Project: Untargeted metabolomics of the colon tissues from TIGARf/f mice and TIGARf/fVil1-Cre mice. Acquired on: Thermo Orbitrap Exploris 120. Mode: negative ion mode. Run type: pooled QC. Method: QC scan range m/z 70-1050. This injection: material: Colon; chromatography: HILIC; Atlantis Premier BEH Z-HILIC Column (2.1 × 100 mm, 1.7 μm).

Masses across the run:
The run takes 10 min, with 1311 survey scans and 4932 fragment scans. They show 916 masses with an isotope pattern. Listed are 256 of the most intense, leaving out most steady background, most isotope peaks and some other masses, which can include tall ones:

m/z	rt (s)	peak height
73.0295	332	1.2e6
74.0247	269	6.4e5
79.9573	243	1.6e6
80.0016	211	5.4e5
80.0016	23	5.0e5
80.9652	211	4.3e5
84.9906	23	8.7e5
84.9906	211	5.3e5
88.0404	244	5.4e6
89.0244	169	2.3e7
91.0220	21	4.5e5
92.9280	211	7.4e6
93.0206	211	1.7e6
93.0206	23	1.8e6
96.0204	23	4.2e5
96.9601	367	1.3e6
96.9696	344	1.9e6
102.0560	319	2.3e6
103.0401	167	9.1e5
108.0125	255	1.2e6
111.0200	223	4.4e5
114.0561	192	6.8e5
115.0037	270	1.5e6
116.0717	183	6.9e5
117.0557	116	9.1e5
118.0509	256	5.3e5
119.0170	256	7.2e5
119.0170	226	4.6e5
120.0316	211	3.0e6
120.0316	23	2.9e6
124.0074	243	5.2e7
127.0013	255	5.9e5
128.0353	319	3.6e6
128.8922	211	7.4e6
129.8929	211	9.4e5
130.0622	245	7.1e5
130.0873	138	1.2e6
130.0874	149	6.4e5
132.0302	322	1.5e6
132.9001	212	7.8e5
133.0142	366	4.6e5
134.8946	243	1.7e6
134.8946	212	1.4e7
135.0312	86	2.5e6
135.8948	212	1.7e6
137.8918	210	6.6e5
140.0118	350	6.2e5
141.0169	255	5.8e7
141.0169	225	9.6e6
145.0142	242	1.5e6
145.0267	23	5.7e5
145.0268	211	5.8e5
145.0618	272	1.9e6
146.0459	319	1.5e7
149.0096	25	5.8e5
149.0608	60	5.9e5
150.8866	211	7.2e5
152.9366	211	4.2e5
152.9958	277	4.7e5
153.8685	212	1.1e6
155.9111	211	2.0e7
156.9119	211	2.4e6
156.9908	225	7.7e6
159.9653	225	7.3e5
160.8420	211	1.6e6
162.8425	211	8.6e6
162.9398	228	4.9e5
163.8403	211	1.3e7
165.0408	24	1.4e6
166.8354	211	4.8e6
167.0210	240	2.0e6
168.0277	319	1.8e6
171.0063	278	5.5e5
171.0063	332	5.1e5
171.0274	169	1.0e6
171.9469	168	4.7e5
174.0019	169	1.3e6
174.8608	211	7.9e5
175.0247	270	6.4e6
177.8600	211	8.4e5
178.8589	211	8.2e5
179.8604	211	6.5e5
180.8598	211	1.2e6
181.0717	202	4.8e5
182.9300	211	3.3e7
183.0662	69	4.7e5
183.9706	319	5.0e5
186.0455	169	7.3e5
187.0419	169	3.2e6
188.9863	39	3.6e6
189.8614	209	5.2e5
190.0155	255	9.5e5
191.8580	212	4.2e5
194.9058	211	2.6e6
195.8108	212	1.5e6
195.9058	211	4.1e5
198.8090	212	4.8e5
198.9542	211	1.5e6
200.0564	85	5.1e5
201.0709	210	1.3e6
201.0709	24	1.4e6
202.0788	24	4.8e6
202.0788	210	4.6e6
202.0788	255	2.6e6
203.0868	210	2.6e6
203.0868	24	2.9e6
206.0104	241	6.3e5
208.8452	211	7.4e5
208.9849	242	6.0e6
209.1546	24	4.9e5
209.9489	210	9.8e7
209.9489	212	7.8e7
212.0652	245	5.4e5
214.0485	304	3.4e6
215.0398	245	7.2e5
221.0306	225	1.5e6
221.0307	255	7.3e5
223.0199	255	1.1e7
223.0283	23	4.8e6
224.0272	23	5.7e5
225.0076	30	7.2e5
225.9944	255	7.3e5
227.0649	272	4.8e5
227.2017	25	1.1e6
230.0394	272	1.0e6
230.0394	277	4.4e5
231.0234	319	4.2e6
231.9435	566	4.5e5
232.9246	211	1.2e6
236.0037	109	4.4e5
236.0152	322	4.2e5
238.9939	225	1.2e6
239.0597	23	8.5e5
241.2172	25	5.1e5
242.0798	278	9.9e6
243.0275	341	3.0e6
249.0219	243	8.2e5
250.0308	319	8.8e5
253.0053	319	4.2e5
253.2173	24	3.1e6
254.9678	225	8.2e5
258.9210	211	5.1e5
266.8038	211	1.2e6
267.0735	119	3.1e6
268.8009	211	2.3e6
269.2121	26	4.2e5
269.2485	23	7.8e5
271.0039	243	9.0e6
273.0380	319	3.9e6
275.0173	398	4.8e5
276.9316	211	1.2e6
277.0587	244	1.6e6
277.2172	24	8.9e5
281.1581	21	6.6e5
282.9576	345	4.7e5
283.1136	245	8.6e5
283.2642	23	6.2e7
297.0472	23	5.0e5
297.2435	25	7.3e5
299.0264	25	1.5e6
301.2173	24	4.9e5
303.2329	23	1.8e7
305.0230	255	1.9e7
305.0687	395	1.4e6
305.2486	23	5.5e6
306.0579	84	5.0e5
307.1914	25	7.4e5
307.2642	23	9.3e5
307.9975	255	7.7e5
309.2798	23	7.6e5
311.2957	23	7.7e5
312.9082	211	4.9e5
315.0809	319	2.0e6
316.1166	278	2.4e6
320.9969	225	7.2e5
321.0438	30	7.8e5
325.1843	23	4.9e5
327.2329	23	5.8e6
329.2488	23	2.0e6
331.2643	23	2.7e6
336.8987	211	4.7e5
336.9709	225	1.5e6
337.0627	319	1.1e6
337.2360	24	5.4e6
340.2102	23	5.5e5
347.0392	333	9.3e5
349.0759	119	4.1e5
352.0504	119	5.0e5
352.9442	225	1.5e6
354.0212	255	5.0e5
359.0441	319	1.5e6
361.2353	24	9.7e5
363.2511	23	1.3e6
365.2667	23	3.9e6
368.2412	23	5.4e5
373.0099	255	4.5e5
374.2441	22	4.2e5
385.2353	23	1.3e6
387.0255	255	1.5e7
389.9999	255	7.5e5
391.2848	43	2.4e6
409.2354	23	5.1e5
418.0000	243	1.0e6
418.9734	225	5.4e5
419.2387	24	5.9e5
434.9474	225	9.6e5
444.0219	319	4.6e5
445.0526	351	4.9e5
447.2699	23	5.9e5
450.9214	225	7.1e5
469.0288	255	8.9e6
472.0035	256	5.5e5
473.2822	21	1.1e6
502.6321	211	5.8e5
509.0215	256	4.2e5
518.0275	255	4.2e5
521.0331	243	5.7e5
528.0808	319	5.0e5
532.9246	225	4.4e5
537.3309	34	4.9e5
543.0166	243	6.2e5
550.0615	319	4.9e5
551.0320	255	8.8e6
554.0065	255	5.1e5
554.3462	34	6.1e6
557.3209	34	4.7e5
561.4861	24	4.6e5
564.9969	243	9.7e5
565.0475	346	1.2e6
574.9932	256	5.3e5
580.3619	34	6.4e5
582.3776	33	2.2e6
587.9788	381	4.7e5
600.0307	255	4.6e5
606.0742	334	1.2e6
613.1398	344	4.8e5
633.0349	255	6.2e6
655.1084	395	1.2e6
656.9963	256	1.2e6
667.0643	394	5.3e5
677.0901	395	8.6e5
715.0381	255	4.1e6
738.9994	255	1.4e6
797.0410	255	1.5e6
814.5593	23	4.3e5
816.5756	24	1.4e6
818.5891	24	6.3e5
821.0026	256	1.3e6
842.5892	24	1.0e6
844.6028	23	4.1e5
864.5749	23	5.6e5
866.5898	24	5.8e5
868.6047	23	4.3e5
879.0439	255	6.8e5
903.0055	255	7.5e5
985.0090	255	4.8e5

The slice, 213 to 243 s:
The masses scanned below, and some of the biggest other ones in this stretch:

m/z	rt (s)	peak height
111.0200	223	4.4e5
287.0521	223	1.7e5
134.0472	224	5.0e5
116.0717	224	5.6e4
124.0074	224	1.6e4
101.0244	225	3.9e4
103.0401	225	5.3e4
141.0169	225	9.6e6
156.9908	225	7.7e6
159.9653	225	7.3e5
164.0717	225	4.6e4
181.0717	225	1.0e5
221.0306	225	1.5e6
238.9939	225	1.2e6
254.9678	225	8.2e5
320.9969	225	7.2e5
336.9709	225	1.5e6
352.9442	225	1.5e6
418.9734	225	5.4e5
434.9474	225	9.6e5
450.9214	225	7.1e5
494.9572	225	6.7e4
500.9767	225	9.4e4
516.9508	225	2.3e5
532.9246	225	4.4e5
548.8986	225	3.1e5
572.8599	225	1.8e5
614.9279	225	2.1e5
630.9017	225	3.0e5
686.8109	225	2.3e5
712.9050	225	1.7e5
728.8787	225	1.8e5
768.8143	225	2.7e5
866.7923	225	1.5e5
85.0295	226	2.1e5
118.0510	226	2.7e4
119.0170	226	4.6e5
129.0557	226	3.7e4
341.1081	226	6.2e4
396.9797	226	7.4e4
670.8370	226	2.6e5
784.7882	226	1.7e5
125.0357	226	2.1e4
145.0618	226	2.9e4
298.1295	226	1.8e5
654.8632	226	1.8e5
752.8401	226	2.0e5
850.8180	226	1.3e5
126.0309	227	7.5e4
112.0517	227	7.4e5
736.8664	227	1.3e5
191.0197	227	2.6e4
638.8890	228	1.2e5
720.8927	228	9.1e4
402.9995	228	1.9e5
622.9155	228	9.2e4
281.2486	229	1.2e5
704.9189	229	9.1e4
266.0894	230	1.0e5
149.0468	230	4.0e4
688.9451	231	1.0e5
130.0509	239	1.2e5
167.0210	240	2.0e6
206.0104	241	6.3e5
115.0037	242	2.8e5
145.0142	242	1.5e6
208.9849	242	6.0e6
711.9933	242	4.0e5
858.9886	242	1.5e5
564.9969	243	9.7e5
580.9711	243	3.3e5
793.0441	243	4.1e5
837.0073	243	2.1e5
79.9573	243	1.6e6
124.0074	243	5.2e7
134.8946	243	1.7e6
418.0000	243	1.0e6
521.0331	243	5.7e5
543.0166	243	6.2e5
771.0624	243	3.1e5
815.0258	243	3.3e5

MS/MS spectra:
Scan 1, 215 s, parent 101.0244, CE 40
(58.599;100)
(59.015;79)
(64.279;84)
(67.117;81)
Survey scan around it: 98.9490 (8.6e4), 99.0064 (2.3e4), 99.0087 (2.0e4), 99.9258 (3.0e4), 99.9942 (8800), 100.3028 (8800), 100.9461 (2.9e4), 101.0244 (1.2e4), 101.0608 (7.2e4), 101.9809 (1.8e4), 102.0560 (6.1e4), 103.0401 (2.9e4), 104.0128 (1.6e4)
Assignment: Tentative composition C4H5O3-. This ion alone may not settle the call. The spectrum may be mixed.

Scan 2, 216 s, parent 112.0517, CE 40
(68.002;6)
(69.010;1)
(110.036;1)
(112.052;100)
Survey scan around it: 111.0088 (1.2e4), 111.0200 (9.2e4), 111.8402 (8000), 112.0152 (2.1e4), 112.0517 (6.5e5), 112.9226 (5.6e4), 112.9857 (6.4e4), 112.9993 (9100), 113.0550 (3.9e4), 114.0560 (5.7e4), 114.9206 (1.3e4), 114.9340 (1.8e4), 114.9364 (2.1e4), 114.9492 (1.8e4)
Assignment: C4H6N3O-; most likely C4H7N3O as [M-H]-. No structure assigned. Confidence 0.99.
Chance of each structure for C4H7N3O [M-H]-: Creatinine, CN1CC(=O)NC1=N, p=16% | 3-cyano-1,1-dimethylurea, CN(C)C(=O)NC#N, p=16% | none of these, p=68%
Annotated peaks: 68.002 = C2N2O-• | 69.010 = C2HN2O- (loss of C2H5N) | 112.052 = C4H6N3O- precursor

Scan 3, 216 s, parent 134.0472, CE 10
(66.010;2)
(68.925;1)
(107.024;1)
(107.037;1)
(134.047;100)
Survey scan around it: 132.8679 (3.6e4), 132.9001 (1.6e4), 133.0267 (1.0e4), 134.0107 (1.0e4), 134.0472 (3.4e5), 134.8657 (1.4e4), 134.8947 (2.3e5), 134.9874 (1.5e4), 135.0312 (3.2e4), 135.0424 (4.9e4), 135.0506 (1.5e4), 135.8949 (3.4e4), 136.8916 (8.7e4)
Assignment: Composition C5H4N5-; not identified further. Confidence 1.00.
Annotated peaks: 107.037 = C4H3N4- (loss of HCN) | 134.047 = C5H4N5- precursor

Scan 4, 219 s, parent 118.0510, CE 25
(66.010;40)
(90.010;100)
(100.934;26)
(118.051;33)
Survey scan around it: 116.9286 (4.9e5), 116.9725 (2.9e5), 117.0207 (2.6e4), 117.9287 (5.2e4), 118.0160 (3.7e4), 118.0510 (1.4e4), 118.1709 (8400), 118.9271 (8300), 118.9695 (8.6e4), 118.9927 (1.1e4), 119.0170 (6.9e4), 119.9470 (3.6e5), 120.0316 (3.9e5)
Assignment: Composition C4H8NO3-; not identified further. The spectrum may be mixed.

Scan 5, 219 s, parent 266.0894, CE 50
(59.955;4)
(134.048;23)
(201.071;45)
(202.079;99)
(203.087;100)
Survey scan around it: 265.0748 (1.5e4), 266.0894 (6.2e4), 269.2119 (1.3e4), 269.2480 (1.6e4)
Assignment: Tentative composition C10H12N5O4-. Much of the strong signal is not assigned to this ion.

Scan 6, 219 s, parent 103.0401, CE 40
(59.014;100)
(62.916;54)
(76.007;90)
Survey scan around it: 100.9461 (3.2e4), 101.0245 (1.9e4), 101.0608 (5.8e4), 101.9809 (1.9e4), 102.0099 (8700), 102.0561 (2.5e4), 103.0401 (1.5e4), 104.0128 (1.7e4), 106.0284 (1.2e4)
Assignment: Composition C4H7O3-; not identified further.

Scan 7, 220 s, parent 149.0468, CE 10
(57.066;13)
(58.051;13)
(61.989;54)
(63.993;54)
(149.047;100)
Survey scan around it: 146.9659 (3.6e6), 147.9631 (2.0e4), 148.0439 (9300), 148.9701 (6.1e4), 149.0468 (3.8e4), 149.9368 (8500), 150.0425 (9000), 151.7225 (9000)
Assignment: Tentative composition C6H5N4O-. The spectrum may be mixed.

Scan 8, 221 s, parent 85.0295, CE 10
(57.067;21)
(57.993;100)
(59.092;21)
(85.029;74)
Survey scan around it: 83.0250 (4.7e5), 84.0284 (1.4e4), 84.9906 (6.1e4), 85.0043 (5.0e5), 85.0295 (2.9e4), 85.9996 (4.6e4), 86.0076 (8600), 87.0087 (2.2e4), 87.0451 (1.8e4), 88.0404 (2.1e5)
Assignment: Tentative composition C4H5O2-. The spectrum may be mixed.

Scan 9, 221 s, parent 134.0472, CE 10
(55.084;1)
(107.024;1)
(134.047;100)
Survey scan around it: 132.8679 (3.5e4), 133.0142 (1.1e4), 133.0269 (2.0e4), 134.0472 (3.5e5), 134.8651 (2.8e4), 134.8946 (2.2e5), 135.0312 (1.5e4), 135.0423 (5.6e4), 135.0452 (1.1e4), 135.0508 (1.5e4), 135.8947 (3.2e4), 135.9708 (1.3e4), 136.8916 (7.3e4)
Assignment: Composition C5H4N5-; not identified further. A better scan would help confirm this. Confidence 0.93.

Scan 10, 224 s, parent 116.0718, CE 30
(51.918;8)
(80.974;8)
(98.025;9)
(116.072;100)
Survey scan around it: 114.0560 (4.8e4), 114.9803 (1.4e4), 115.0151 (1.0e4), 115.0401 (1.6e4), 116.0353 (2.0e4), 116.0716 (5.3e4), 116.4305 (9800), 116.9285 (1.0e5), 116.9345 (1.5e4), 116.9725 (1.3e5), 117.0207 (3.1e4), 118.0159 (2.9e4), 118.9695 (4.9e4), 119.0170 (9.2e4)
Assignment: Tentative composition C5H10NO2-.

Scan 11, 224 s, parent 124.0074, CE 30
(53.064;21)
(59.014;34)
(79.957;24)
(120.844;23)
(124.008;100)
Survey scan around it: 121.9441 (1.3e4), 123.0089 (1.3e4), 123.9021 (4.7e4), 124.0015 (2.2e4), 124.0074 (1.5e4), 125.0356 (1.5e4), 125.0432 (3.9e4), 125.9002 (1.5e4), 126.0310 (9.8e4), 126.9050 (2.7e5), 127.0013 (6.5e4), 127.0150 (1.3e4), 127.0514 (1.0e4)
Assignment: Tentatively Taurine, NCCS(=O)(=O)O (C2H7NO3S, [M-H]-). Confidence 0.51. The spectrum may be mixed.
Chance of each structure for C2H7NO3S [M-H]-: Taurine, NCCS(=O)(=O)O, p=51% | dimethylsulfamic acid, CN(C)S(=O)(=O)O, p=6% | ethylsulfamic acid, CCNS(=O)(=O)O, p=5% | none of these, p=38%
Annotated peaks: 59.014 = C2H3O2- (loss of H3NOS) | 124.008 = C2H6NO3S- precursor

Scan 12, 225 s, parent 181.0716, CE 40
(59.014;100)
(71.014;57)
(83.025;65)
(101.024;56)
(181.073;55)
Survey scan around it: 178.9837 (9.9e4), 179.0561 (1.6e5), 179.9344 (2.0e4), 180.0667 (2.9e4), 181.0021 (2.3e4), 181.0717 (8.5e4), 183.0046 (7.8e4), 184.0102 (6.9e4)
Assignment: Tentatively Mannitol, OCC(O)C(O)C(O)C(O)CO or a related isomer (C6H14O6, [M-H]-). Confidence 0.64.
Chance of each structure for C6H14O6 [M-H]-: Mannitol, OCC(O)C(O)C(O)C(O)CO, p=49% | 3-(hydroxymethyl)pentane-1,2,3,4,5-pentol, OCC(O)C(O)(CO)C(O)CO, p=6% | 4-(hydroxymethoxy)pentane-1,2,3,5-tetrol, OCOC(CO)C(O)C(O)CO, p=3% | none of these, p=42%
Annotated peaks: 59.014 = C2H3O2- | 71.014 = C3H3O2- | 101.024 = C4H5O3- | 181.073 = C6H13O6- precursor

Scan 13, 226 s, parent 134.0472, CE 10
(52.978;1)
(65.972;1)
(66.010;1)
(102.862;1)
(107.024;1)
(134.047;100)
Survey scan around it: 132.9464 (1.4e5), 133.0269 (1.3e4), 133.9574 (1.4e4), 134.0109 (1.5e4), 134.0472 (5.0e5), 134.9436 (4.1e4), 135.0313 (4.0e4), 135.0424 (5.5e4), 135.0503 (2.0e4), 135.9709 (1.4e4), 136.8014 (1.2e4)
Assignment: Composition C5H4N5-; not identified further. Confidence 1.00.

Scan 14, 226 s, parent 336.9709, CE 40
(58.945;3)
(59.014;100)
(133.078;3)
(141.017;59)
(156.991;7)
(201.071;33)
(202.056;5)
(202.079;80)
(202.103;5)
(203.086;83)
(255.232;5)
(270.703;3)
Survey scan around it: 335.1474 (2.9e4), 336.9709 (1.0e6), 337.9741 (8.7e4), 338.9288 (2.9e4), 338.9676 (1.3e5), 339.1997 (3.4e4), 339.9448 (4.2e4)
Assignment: Likely salt cluster ion: C8H12O8NaK2-. Confidence 0.80.

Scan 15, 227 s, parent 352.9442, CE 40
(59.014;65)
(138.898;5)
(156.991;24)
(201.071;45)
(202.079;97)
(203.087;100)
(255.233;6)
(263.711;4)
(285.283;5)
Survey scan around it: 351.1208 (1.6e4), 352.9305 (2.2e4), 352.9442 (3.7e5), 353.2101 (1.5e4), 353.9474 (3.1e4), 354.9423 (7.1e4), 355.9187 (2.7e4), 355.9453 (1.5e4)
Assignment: Likely salt cluster ion: C6H12O10PK2-. Confidence 0.93.

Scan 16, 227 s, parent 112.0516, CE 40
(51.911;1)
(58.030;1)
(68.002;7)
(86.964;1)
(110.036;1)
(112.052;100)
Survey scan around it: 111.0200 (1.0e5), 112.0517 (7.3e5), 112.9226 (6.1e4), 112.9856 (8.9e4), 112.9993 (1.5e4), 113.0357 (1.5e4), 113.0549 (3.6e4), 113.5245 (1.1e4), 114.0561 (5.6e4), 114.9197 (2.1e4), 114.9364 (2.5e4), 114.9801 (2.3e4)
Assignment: C4H6N3O-; most likely C4H7N3O as [M-H]-. No structure assigned. Confidence 0.98.
Chance of each structure for C4H7N3O [M-H]-: Creatinine, CN1CC(=O)NC1=N, p=16% | 3-cyano-1,1-dimethylurea, CN(C)C(=O)NC#N, p=16% | none of these, p=68%
Annotated peaks: 58.030 = C2H4NO- (loss of C2H2N2) | 68.002 = C2N2O-• | 112.052 = C4H6N3O- precursor

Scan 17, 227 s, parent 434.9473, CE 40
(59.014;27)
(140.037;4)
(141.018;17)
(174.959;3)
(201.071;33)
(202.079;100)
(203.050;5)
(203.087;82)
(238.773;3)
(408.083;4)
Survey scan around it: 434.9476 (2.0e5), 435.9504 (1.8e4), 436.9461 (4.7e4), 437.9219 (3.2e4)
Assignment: Likely salt cluster ion: C8H15O12PNaK2-. Confidence 0.79.

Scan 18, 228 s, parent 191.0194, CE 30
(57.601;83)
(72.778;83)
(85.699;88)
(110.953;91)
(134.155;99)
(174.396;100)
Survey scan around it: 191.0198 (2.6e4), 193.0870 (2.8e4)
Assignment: Tentative composition C6H7O7-. This ion alone may not settle the call. Much of the strong signal is not assigned to this ion.

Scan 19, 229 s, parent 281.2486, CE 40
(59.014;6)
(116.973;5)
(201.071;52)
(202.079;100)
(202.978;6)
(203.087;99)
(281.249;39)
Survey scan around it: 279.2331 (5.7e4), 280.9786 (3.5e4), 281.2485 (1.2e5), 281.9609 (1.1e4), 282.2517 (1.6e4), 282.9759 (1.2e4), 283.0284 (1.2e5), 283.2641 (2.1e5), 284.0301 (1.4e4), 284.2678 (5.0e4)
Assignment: Composition C18H33O2-; not identified further. Much of the strong signal is not assigned to this ion.

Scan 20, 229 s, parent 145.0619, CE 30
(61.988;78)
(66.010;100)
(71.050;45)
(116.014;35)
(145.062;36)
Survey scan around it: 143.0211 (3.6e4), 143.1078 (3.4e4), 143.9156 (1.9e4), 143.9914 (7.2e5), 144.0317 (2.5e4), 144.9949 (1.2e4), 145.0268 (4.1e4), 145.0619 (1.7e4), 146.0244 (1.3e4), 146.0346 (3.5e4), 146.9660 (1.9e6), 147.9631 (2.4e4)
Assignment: Composition C5H9N2O3-; not identified further. The spectrum may be mixed.

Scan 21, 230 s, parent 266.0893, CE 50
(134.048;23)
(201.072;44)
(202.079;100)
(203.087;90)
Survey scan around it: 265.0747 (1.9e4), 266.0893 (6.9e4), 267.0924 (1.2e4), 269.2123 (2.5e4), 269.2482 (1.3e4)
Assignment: Tentative composition C10H12N5O4-. Much of the strong signal is not assigned to this ion.

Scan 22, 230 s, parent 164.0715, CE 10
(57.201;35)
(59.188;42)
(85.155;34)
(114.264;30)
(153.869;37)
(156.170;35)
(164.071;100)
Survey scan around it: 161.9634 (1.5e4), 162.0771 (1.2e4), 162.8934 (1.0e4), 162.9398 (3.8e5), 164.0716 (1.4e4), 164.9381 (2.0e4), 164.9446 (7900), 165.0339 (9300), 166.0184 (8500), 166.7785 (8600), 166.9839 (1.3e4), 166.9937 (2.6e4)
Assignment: Tentative composition C9H10NO2-. A better scan would help confirm this. Much of the strong signal is not assigned to this ion.

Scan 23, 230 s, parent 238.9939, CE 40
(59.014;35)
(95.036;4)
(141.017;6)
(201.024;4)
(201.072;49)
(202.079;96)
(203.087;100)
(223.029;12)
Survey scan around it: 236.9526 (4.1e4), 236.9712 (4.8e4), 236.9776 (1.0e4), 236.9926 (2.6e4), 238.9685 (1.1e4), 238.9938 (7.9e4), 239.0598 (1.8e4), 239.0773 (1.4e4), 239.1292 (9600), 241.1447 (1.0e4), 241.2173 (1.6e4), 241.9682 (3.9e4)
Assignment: Likely salt cluster ion: C4H9O8PNa-. Confidence 0.92.

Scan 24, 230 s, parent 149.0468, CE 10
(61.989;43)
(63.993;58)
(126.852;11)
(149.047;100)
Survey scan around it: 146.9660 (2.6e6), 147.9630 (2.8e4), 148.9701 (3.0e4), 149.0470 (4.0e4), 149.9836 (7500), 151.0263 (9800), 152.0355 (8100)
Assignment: Tentative composition C6H5N4O-.

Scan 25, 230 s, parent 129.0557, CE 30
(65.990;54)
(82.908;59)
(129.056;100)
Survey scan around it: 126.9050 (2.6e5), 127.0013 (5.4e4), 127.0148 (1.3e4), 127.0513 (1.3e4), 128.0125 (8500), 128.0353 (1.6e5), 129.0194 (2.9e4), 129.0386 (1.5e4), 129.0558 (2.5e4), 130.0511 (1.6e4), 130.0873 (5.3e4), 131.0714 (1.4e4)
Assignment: Tentative composition C6H9O3-. A better scan would help confirm this. The spectrum may be mixed.

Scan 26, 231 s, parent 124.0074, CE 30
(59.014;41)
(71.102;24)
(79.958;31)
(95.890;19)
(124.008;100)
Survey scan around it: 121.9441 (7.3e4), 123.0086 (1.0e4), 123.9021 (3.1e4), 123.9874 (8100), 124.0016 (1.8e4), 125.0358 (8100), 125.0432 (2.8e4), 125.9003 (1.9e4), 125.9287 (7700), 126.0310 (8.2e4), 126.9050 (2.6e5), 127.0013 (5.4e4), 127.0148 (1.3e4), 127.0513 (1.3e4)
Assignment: Tentatively Taurine, NCCS(=O)(=O)O (C2H7NO3S, [M-H]-). Confidence 0.60.
Chance of each structure for C2H7NO3S [M-H]-: Taurine, NCCS(=O)(=O)O, p=60% | NCC=S(=O)(O)O, p=5% | dimethylsulfamic acid, CN(C)S(=O)(=O)O, p=4% | none of these, p=31%
Annotated peaks: 59.014 = C2H3O2- (loss of H3NOS) | 124.008 = C2H6NO3S- precursor

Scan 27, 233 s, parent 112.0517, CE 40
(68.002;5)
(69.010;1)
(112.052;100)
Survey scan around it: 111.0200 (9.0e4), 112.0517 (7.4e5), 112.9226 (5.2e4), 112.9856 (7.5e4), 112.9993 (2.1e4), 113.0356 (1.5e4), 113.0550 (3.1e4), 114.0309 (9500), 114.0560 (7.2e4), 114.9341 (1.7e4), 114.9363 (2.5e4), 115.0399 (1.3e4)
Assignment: C4H6N3O-; most likely C4H7N3O as [M-H]-. No structure assigned. Confidence 0.99.
Chance of each structure for C4H7N3O [M-H]-: 3-cyano-1,1-dimethylurea, CN(C)C(=O)NC#N, p=19% | Creatinine, CN1CC(=O)NC1=N, p=13% | none of these, p=68%
Annotated peaks: 68.002 = C2N2O-• | 69.010 = C2HN2O- (loss of C2H5N) | 112.052 = C4H6N3O- precursor

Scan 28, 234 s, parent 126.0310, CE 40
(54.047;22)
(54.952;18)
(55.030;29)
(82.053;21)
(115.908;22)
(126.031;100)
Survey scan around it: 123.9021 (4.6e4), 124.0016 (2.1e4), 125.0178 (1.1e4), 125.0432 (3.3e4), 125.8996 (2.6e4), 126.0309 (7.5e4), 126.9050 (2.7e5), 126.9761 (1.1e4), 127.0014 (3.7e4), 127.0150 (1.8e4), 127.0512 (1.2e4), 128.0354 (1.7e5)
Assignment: C4H4N3O2-; most likely C4H5N3O2 as [M-H]-. No structure assigned.

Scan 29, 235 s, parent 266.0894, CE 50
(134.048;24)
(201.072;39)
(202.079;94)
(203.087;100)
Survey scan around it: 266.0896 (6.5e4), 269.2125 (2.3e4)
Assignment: Tentative composition C10H12N5O4-. Much of the strong signal is not assigned to this ion.

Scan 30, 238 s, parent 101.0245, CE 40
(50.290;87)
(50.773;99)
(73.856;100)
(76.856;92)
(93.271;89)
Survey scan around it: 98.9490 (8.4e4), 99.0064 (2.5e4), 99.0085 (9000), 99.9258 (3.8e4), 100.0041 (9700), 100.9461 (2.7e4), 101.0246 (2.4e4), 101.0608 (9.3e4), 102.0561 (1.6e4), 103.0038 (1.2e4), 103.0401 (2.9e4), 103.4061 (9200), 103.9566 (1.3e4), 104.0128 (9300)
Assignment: Composition C4H5O3-; not identified further. A better scan would help confirm this. The spectrum may be mixed.

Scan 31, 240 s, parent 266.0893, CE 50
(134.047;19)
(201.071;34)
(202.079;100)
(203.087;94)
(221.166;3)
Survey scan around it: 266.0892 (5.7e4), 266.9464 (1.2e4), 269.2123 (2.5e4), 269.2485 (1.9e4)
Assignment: Tentative composition C10H12N5O4-. Much of the strong signal is not assigned to this ion.

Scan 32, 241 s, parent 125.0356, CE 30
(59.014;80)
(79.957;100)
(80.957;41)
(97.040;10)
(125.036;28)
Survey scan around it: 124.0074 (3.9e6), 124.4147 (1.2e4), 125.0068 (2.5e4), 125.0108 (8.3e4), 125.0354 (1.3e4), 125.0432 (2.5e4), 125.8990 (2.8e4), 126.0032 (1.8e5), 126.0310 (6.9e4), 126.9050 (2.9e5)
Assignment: Tentative composition C5H5N2O2-. The spectrum may be mixed.

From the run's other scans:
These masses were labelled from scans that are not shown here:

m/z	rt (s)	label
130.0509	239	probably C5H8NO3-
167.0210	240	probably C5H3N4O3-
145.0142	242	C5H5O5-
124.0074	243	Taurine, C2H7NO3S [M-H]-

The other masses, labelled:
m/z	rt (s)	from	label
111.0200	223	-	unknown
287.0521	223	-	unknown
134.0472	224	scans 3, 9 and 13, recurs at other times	C5H4N5- (perhaps background, or a peak's tail)
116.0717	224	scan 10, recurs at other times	tentatively C5H10NO2- (perhaps background, or a peak's tail)
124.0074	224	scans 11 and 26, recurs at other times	tentatively Taurine, C2H7NO3S [M-H]- (the spectrum may be mixed) (perhaps background, or a peak's tail)
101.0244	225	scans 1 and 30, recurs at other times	tentatively C4H5O3- (the spectrum may be mixed) (perhaps background, or a peak's tail)
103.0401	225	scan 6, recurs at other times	probably C4H7O3- (perhaps background, or a peak's tail)
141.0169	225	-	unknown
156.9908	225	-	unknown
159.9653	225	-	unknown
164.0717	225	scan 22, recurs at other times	tentatively C9H10NO2- (the spectrum may be mixed) (perhaps background, or a peak's tail)
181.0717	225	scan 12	tentatively Mannitol or an isomer, C6H14O6 [M-H]-
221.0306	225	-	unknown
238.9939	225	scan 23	probably a salt cluster ion
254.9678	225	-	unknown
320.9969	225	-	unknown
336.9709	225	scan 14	probably a salt cluster ion
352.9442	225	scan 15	probably a salt cluster ion
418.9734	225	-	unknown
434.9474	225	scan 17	probably a salt cluster ion
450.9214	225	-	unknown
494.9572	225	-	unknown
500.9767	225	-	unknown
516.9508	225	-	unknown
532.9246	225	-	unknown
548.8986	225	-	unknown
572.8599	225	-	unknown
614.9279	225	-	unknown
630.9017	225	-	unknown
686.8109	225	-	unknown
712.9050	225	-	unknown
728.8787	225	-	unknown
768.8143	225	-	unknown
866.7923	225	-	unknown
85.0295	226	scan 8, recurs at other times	tentatively C4H5O2- (the spectrum may be mixed) (perhaps background, or a peak's tail)
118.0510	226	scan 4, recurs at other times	probably C4H8NO3- (the spectrum may be mixed) (perhaps background, or a peak's tail)
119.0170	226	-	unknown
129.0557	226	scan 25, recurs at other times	tentatively C6H9O3- (the spectrum may be mixed) (perhaps background, or a peak's tail)
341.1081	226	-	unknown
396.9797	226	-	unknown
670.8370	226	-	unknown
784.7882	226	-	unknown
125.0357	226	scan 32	tentatively C5H5N2O2- (the spectrum may be mixed)
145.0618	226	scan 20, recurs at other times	probably C5H9N2O3- (the spectrum may be mixed) (perhaps background, or a peak's tail)
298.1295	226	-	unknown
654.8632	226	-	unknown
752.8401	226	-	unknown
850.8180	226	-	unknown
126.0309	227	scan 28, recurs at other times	probably C4H5N3O2 [M-H]- (perhaps background, or a peak's tail)
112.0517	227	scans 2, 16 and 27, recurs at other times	probably C4H7N3O [M-H]- (perhaps background, or a peak's tail)
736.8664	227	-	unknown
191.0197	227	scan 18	tentatively C6H7O7- (the spectrum may be mixed)
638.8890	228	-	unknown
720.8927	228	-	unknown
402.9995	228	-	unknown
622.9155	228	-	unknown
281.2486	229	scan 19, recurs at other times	probably C18H33O2- (the spectrum may be mixed) (perhaps background, or a peak's tail)
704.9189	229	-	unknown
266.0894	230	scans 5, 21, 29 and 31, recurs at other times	tentatively C10H12N5O4- (the spectrum may be mixed) (perhaps background, or a peak's tail)
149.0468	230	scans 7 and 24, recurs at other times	tentatively C6H5N4O- (the spectrum may be mixed) (perhaps background, or a peak's tail)
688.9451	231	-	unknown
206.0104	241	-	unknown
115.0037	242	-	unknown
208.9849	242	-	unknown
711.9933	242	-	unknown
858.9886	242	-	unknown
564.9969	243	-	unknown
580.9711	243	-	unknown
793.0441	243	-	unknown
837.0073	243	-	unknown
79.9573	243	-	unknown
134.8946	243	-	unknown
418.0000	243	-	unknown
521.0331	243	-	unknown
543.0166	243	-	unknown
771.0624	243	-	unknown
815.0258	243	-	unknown